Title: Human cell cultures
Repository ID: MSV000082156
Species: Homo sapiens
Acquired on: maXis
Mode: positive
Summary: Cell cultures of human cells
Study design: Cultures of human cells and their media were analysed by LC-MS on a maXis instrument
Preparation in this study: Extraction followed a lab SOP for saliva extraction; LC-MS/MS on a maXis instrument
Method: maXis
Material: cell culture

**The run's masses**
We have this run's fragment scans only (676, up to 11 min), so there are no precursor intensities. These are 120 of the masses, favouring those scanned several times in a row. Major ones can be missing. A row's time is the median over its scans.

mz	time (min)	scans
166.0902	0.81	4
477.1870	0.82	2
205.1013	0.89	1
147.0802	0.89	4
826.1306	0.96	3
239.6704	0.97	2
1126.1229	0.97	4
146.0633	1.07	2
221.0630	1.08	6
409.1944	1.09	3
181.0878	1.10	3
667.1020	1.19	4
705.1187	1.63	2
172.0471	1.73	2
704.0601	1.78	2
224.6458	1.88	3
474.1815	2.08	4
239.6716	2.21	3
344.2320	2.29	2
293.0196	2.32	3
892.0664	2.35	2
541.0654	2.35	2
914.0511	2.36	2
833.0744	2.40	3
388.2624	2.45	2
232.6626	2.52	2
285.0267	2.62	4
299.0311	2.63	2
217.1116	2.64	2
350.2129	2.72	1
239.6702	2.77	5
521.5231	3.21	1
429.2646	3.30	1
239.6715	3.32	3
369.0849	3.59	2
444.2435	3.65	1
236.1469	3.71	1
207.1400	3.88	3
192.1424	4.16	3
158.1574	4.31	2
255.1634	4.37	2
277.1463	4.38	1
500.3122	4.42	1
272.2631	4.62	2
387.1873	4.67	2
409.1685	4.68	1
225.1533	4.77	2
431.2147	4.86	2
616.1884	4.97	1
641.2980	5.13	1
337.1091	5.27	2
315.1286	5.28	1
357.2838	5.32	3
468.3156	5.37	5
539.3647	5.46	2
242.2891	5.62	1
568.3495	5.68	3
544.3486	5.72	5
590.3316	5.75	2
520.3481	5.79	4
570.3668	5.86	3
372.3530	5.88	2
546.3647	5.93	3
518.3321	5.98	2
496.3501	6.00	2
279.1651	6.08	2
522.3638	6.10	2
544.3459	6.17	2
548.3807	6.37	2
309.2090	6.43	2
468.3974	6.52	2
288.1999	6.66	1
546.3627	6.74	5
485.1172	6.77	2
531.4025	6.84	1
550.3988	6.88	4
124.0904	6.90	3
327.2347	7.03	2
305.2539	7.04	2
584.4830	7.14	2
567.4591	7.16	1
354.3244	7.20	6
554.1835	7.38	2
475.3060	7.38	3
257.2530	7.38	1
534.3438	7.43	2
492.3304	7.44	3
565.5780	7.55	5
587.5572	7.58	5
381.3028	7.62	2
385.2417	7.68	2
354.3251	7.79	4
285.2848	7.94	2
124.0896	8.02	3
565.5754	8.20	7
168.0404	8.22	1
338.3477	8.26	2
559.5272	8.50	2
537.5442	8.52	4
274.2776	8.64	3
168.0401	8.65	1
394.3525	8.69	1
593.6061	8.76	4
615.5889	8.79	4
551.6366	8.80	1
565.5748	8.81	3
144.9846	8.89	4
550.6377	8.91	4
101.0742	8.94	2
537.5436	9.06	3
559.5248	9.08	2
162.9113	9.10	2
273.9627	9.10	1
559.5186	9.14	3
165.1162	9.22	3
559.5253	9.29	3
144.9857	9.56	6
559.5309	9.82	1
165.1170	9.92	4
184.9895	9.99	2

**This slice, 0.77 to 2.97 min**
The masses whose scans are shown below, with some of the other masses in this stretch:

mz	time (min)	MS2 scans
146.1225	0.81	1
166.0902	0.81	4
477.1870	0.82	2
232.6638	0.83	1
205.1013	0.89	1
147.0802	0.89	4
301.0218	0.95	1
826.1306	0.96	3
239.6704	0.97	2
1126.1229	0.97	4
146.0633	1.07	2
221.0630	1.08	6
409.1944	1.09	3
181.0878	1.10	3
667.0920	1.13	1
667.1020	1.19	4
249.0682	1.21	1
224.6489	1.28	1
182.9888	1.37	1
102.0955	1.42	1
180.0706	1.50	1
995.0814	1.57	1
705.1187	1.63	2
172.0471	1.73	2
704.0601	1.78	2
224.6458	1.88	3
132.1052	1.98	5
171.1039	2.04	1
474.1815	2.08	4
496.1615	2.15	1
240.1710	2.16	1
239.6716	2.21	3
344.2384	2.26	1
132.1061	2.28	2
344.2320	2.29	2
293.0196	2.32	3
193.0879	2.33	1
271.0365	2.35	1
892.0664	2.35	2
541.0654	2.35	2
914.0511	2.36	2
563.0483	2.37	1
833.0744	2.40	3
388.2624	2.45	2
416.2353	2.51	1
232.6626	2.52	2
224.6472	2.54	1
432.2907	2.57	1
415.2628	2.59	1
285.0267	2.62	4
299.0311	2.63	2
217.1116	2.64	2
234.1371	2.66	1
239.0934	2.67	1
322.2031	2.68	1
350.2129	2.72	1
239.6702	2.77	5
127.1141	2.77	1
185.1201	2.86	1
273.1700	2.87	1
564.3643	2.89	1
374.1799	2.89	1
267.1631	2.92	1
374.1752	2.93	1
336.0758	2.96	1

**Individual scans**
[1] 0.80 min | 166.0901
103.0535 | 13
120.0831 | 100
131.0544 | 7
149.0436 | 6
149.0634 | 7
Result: Formula candidates: C6H16NO2S+ 0.77. If right, neutral C6H15NO2S, [M+H]+. If C6H16NO2S+: fragments: 149.0634 C6H13O2S+, 131.0544 C6H11OS+, 120.0831 C5H14NS+. Mass differences fit CH2O2 to 120.0831.

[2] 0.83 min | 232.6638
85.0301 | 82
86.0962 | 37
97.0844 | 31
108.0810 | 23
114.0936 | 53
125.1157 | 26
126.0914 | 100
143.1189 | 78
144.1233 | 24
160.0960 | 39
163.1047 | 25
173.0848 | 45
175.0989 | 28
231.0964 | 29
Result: Unassigned.

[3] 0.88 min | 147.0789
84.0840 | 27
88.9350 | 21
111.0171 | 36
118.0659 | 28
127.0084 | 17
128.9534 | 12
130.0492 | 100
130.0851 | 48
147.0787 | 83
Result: The ion is C5H11N2O3+. This scan alone may not settle the call.

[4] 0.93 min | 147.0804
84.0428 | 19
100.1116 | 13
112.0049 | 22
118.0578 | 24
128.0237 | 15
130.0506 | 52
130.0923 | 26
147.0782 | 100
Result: Fragments with one fitting formula: 100.1116 C6H14N+.

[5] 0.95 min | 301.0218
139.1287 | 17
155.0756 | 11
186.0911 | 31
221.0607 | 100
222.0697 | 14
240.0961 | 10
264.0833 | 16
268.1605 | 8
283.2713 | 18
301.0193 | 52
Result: Formula candidates: C12H14ClN2OS2+ 0.19.

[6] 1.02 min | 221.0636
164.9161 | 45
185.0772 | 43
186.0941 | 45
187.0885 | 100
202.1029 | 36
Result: Probably not a sample metabolite as such: calcium adduct ion, CaC9H13N2O2+. This scan alone may not settle the call.

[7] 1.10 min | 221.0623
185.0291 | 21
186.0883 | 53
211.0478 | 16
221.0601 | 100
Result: The ion is C10H10ClN4+. This scan alone may not settle the call.

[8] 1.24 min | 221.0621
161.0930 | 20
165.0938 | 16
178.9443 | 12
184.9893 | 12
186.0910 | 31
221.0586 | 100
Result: The ion is C10H10ClN4+. This scan alone may not settle the call.

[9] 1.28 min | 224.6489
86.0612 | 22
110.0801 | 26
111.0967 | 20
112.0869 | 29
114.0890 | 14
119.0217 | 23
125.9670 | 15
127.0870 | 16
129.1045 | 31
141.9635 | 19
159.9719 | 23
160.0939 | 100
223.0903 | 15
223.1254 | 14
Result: Not annotated.

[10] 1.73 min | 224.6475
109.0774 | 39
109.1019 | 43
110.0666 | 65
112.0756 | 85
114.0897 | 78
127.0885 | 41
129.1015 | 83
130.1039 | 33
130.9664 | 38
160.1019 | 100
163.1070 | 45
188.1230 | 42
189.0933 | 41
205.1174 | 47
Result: Unknown.

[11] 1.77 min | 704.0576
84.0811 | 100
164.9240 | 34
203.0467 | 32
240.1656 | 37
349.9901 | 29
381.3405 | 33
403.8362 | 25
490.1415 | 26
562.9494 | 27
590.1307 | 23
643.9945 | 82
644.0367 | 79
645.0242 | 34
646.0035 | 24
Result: Mass differences fit C2H4O2 to 644.0367. Fragments with one fitting formula: 84.0811 C5H10N+. Commonly read as 84.0811 (lysine or pipecolate immonium), though other structures fit.

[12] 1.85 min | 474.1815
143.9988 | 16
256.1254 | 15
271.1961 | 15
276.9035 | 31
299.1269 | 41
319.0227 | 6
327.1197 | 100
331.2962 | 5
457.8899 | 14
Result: Tentatively Folinic acid, Nc1nc(=O)c2c([nH]1)NCC(CNc1ccc(C(=O)NC(CCC(=O)O)C(=O)O)cc1)N2C=O or a related isomer (C20H23N7O7, [M+H]+). This scan alone may not settle the call.
Possible structures for C20H23N7O7 [M+H]+ (probability):
  Folinic acid, Nc1nc(=O)c2c([nH]1)NCC(CNc1ccc(C(=O)NC(CCC(=O)O)C(=O)O)cc1)N2C=O: 0.38
  10-Formyltetrahydrofolate, Nc1nc2c(c(=O)[nH]1)NC(CN(C=O)c1ccc(C(=O)NC(CCC(=O)O)C(=O)O)cc1)CN2: 0.08
  not listed: 0.54

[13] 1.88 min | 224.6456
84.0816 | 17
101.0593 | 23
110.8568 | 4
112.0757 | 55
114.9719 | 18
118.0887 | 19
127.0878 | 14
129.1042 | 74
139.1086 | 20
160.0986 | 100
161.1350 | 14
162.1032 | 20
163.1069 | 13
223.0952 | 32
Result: Unknown.

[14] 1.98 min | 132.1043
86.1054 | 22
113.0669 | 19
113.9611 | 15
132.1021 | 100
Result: The ion is C6H14NO2+. This scan alone may not settle the call.

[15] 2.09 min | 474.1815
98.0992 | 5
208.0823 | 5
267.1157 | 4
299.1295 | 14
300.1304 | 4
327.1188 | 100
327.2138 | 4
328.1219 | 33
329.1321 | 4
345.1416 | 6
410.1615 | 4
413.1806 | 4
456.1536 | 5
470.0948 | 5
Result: [M+H]+ of C20H23N7O7; best candidate, uncertain: Folinic acid, Nc1nc(=O)c2c([nH]1)NCC(CNc1ccc(C(=O)NC(CCC(=O)O)C(=O)O)cc1)N2C=O.
Annotated peaks:
  267.1157 = C16H15N2O2+
Possible structures for C20H23N7O7 [M+H]+ (probability):
  Folinic acid, Nc1nc(=O)c2c([nH]1)NCC(CNc1ccc(C(=O)NC(CCC(=O)O)C(=O)O)cc1)N2C=O: 0.53
  CN1C(=O)c2nc(N)nc(=O)n2CC1CNc1ccc(C(=O)NC(CCC(=O)O)C(=O)O)cc1: 0.13
  Nc1nc(O)c2c(n1)NC(CNc1ccc(C(=O)NC(CCC(=O)O)C(=O)O)cc1)CN2C=O: 0.07
  Nc1nc2c(c(=O)n1C=O)NC(CNc1ccc(C(=O)NC(CCC(=O)O)C(=O)O)cc1)CN2: 0.04
  10-Formyltetrahydrofolate, Nc1nc2c(c(=O)[nH]1)NC(CN(C=O)c1ccc(C(=O)NC(CCC(=O)O)C(=O)O)cc1)CN2: 0.04
  not listed: 0.19

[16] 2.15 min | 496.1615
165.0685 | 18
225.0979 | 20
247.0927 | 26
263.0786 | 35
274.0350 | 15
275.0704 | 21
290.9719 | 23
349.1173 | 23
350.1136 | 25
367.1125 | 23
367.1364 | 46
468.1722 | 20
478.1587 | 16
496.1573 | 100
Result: This mass peaks at the same time as that of scan 12, and the two masses fit one molecule, C20H23N7O7, as [M+H]+ there and [M+Na]+ here. That would make the ion C20H23N7NaO7+.
Annotated peaks:
  496.1573 = precursor
  367.1125 = C15H16N6NaO4+

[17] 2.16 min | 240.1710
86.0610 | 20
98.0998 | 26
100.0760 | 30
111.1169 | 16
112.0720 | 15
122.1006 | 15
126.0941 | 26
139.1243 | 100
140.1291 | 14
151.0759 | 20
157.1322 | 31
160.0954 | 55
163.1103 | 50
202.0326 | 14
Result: Fragments with one fitting formula: 139.1243 C8H15N2+, 111.1169 C8H15+, 86.0610 C4H8NO+.

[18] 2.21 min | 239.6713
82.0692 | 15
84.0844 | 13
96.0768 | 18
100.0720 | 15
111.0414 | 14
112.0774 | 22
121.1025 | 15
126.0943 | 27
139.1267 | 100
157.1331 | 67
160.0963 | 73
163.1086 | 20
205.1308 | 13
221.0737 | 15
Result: Unknown.

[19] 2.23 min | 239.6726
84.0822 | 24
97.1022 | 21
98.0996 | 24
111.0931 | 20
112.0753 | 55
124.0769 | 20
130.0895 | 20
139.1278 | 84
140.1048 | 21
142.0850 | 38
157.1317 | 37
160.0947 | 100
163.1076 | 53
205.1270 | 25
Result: No confident match or formula.

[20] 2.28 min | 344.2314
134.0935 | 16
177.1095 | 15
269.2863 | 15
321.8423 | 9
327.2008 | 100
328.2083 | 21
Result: heptaethylene glycol, OCCOCCOCCOCCOCCOCCOCCO; C14H30O8, [M+NH4]+. No standard was run. Class: Organooxygen compounds. This scan alone may not settle the call.
Annotated peaks:
  327.2008 = C14H31O8+ (NH3 lost)
Possible structures for C14H30O8 [M+NH4]+ (probability):
  heptaethylene glycol, OCCOCCOCCOCCOCCOCCOCCO: 0.90
  not listed: 0.10

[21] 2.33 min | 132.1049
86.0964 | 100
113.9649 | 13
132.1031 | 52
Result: C6H14NO2+; most likely C6H13NO2 as [M+H]+. No structure assigned. Class: Carboxylic acids and derivatives.
Annotated peaks:
  132.1031 = precursor
  86.0964 = C5H12N+ (CH2O2 lost)

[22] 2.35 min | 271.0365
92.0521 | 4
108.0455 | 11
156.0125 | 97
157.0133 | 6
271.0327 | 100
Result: sulfamethizole, Cc1nnc(NS(=O)(=O)c2ccc(N)cc2)s1; C9H10N4O2S2, [M+H]+. No standard was run.
Annotated peaks:
  271.0327 = precursor
  156.0125 = C6H6NO2S+ from *S(=O)(=O)c1ccc(N)cc1
  108.0455 = C6H6NO+
Possible structures for C9H10N4O2S2 [M+H]+ (probability):
  sulfamethizole, Cc1nnc(NS(=O)(=O)c2ccc(N)cc2)s1: 0.94
  not listed: 0.06

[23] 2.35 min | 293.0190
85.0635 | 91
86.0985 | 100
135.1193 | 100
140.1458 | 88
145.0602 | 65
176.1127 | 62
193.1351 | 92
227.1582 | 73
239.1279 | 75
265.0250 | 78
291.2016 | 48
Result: Comes out with scan 22, and the two masses fit one molecule, C9H10N4O2S2, as [M+H]+ there and [M+Na]+ here. So this ion is probably C9H10N4NaO2S2+.

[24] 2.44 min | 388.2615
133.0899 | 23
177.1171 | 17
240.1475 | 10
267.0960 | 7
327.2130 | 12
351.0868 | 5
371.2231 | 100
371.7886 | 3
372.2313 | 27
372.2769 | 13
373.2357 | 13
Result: Tentative composition C16H38NO9+. This scan alone may not settle the call. Much of the strong signal is not assigned to this ion.

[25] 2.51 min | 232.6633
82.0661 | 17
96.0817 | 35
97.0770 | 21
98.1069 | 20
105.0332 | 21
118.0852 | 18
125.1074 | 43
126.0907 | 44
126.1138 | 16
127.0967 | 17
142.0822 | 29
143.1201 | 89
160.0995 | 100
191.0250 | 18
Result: Not annotated.

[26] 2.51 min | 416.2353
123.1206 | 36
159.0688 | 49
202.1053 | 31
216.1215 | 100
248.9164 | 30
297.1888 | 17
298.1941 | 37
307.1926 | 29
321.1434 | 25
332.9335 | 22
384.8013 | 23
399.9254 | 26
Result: Tentative composition C20H34NO8+. This scan alone may not settle the call.

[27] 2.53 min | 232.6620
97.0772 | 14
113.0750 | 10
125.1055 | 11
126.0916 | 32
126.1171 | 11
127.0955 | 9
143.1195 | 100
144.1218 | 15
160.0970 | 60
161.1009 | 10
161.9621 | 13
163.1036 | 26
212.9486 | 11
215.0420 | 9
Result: Unknown.

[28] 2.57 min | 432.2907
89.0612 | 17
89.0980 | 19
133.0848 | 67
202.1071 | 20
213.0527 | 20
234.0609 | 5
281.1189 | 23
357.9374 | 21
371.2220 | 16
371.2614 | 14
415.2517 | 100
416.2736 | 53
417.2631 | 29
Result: Fragments with one fitting formula: 89.0980 C5H13O+, 89.0612 C4H9O2+. Commonly read as 89.0612 (polyethylene glycol unit), though other structures fit.

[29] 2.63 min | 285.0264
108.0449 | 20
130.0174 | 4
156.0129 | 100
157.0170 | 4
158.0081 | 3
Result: Likely Sulfachloropyridazine, Nc1ccc(S(=O)(=O)Nc2ccc(Cl)nn2)cc1 (C10H9ClN4O2S, [M+H]+).
Annotated peaks:
  156.0129 = C6H6NO2S+ from *S(=O)(=O)c1ccc(N)cc1
  108.0449 = C6H6NO+
Possible structures for C10H9ClN4O2S [M+H]+ (probability):
  Sulfachloropyridazine, Nc1ccc(S(=O)(=O)Nc2ccc(Cl)nn2)cc1: 0.90
  Sulfaclozine, Nc1ccc(S(=O)(=O)Nc2cncc(Cl)n2)cc1: 0.04
  not listed: 0.06

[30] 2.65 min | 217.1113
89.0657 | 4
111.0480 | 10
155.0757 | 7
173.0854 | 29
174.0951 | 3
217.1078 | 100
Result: The ion is C10H17O5+. This scan alone may not settle the call.

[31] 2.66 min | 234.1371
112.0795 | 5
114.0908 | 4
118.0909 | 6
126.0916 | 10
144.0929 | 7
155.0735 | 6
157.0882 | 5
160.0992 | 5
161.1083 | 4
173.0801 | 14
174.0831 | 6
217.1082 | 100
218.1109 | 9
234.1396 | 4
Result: [M+NH4]+ of C10H16O5; best candidate, uncertain: Lactone G (AA-DEG), O=C1CCCCC(=O)OCCOCCO1. This scan alone may not settle the call.
Annotated peaks:
  217.1082 = C10H17O5+ (NH3 lost)
  173.0801 = C8H13O4+ (C2H7NO lost)
  160.0992 = C7H14NO3+ (C3H6O2 lost)
  157.0882 = C8H13O3+ (C2H7NO2 lost)
Possible structures for C10H16O5 [M+NH4]+ (probability):
  Lactone G (AA-DEG), O=C1CCCCC(=O)OCCOCCO1: 0.60
  6-(2-ethenoxyethoxy)-6-oxohexanoic acid, C=COCCOC(=O)CCCCC(=O)O: 0.03
  not listed: 0.37

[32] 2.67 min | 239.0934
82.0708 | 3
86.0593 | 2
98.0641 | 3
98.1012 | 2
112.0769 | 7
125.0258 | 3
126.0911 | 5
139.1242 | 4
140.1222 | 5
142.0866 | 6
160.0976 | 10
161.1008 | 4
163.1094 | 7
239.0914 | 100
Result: Comes out with scan 31, and the two masses fit one molecule, C10H16O5, as [M+NH4]+ there and [M+Na]+ here. The ion is then C10H16NaO5+.

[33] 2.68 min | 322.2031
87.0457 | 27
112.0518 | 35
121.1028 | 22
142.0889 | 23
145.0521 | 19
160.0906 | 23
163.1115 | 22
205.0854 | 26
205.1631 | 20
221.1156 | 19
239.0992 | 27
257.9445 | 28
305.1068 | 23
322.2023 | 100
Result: Fragments with one fitting formula: 121.1028 C9H13+, 87.0457 C4H7O2+.

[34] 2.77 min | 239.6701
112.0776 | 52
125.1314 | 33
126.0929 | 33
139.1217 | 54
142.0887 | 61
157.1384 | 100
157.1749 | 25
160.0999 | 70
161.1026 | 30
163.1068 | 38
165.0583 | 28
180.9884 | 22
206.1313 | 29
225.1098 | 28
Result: Unknown.

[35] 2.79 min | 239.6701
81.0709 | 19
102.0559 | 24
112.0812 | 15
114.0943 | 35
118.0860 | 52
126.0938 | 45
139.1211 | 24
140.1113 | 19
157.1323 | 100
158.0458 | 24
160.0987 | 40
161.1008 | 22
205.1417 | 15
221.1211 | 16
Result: Unknown.

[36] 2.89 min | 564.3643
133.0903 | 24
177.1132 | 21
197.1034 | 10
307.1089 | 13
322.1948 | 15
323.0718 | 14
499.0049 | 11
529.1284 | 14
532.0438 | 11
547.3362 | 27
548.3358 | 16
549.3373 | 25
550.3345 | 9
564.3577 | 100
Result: Tentative composition C24H54NO13+.

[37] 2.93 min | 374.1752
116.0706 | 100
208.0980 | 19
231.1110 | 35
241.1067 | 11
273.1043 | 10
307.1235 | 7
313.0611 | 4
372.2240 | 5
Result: Tentative composition C19H24N3O5+. This scan alone may not settle the call.
Annotated peaks:
  273.1043 = C18H13N2O+
  241.1067 = C12H17O5+
  208.0980 = C11H14NO3+
  116.0706 = C5H10NO2+
Possible structures (probability):
  O=C1CCC(C(=O)NC(Cc2ccccc2)C(=O)N2CCCC2C(=O)O)N1 as [M+H]+: 0.43
  Glu-Phe-Pro, NC(CCC(=O)O)C(=O)NC(Cc1ccccc1)C(=O)N1CCCC1C(=O)O as [M+H-H2O]+: 0.05
  not listed: 0.52

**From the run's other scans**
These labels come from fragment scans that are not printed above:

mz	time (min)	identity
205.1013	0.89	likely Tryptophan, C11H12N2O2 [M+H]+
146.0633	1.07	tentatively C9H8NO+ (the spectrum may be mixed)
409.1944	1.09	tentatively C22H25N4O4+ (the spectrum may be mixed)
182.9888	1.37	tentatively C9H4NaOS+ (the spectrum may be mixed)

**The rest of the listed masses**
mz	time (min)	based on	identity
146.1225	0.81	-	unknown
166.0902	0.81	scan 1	unknown
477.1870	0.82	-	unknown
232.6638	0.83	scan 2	unknown
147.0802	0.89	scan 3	probably C5H11N2O3+
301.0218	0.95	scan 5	unknown
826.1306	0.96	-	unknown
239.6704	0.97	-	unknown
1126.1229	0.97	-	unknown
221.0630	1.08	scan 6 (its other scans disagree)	probably a calcium adduct ion
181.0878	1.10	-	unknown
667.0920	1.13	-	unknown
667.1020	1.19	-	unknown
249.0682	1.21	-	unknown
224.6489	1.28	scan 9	unknown
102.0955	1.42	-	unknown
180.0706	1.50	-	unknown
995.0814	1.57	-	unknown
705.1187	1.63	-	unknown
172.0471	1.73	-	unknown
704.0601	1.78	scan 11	unknown
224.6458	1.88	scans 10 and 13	unknown
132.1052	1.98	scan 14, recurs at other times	probably C6H14NO2+ (perhaps background, or a peak's tail)
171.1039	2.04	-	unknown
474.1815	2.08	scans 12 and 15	tentatively Folinic acid or an isomer, C20H23N7O7 [M+H]+
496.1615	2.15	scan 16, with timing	probably [M+Na]+ of the molecule that gives 474.1815 (tentatively Folinic acid or an isomer)
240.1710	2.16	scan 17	unknown
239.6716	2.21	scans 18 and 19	unknown
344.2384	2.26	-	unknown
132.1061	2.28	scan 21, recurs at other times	probably C6H13NO2 [M+H]+ (perhaps background, or a peak's tail)
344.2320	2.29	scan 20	likely heptaethylene glycol, C14H30O8 [M+NH4]+, usually a lab contaminant
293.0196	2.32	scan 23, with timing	probably [M+Na]+ of the molecule that gives 271.0365 (sulfamethizole), often an added standard
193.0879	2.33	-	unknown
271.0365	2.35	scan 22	sulfamethizole, C9H10N4O2S2 [M+H]+, often an added standard
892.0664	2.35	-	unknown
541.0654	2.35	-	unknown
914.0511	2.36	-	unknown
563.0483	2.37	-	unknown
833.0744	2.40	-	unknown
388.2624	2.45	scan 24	tentatively C16H38NO9+ (the spectrum may be mixed)
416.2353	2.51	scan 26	tentatively C20H34NO8+
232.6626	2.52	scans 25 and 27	unknown
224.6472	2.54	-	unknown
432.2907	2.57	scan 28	unknown
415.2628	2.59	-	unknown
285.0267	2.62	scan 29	likely Sulfachloropyridazine, C10H9ClN4O2S [M+H]+, often an added standard
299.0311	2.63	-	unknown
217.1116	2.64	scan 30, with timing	probably [M+H]+ of the molecule that gives 234.1371 (tentatively Lactone G (AA-DEG)), usually a lab contaminant
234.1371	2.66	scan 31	tentatively Lactone G (AA-DEG), C10H16O5 [M+NH4]+, usually a lab contaminant
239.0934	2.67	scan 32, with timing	probably [M+Na]+ of the molecule that gives 234.1371 (tentatively Lactone G (AA-DEG)), usually a lab contaminant
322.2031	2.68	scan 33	unknown
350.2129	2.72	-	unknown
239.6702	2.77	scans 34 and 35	unknown
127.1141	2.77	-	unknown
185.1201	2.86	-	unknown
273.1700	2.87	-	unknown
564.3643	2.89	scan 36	tentatively C24H54NO13+
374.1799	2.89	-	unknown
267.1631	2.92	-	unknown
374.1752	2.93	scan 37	tentatively C19H24N3O5+
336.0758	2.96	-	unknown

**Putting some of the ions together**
- At 2.08 min, 2 masses probably come from one molecule, tentatively Folinic acid or an isomer (C20H23N7O7): 474.1815 [M+H]+ and 496.1615 [M+Na]+.
- At 2.35 min, 2 masses probably come from one molecule, sulfamethizole (C9H10N4O2S2), often an added standard: 271.0365 [M+H]+ and 293.0196 [M+Na]+.
- At 2.66 min, 3 masses probably come from one molecule, tentatively Lactone G (AA-DEG) (C10H16O5), usually a lab contaminant: 234.1371 [M+NH4]+, 217.1116 [M+H]+ and 239.0934 [M+Na]+.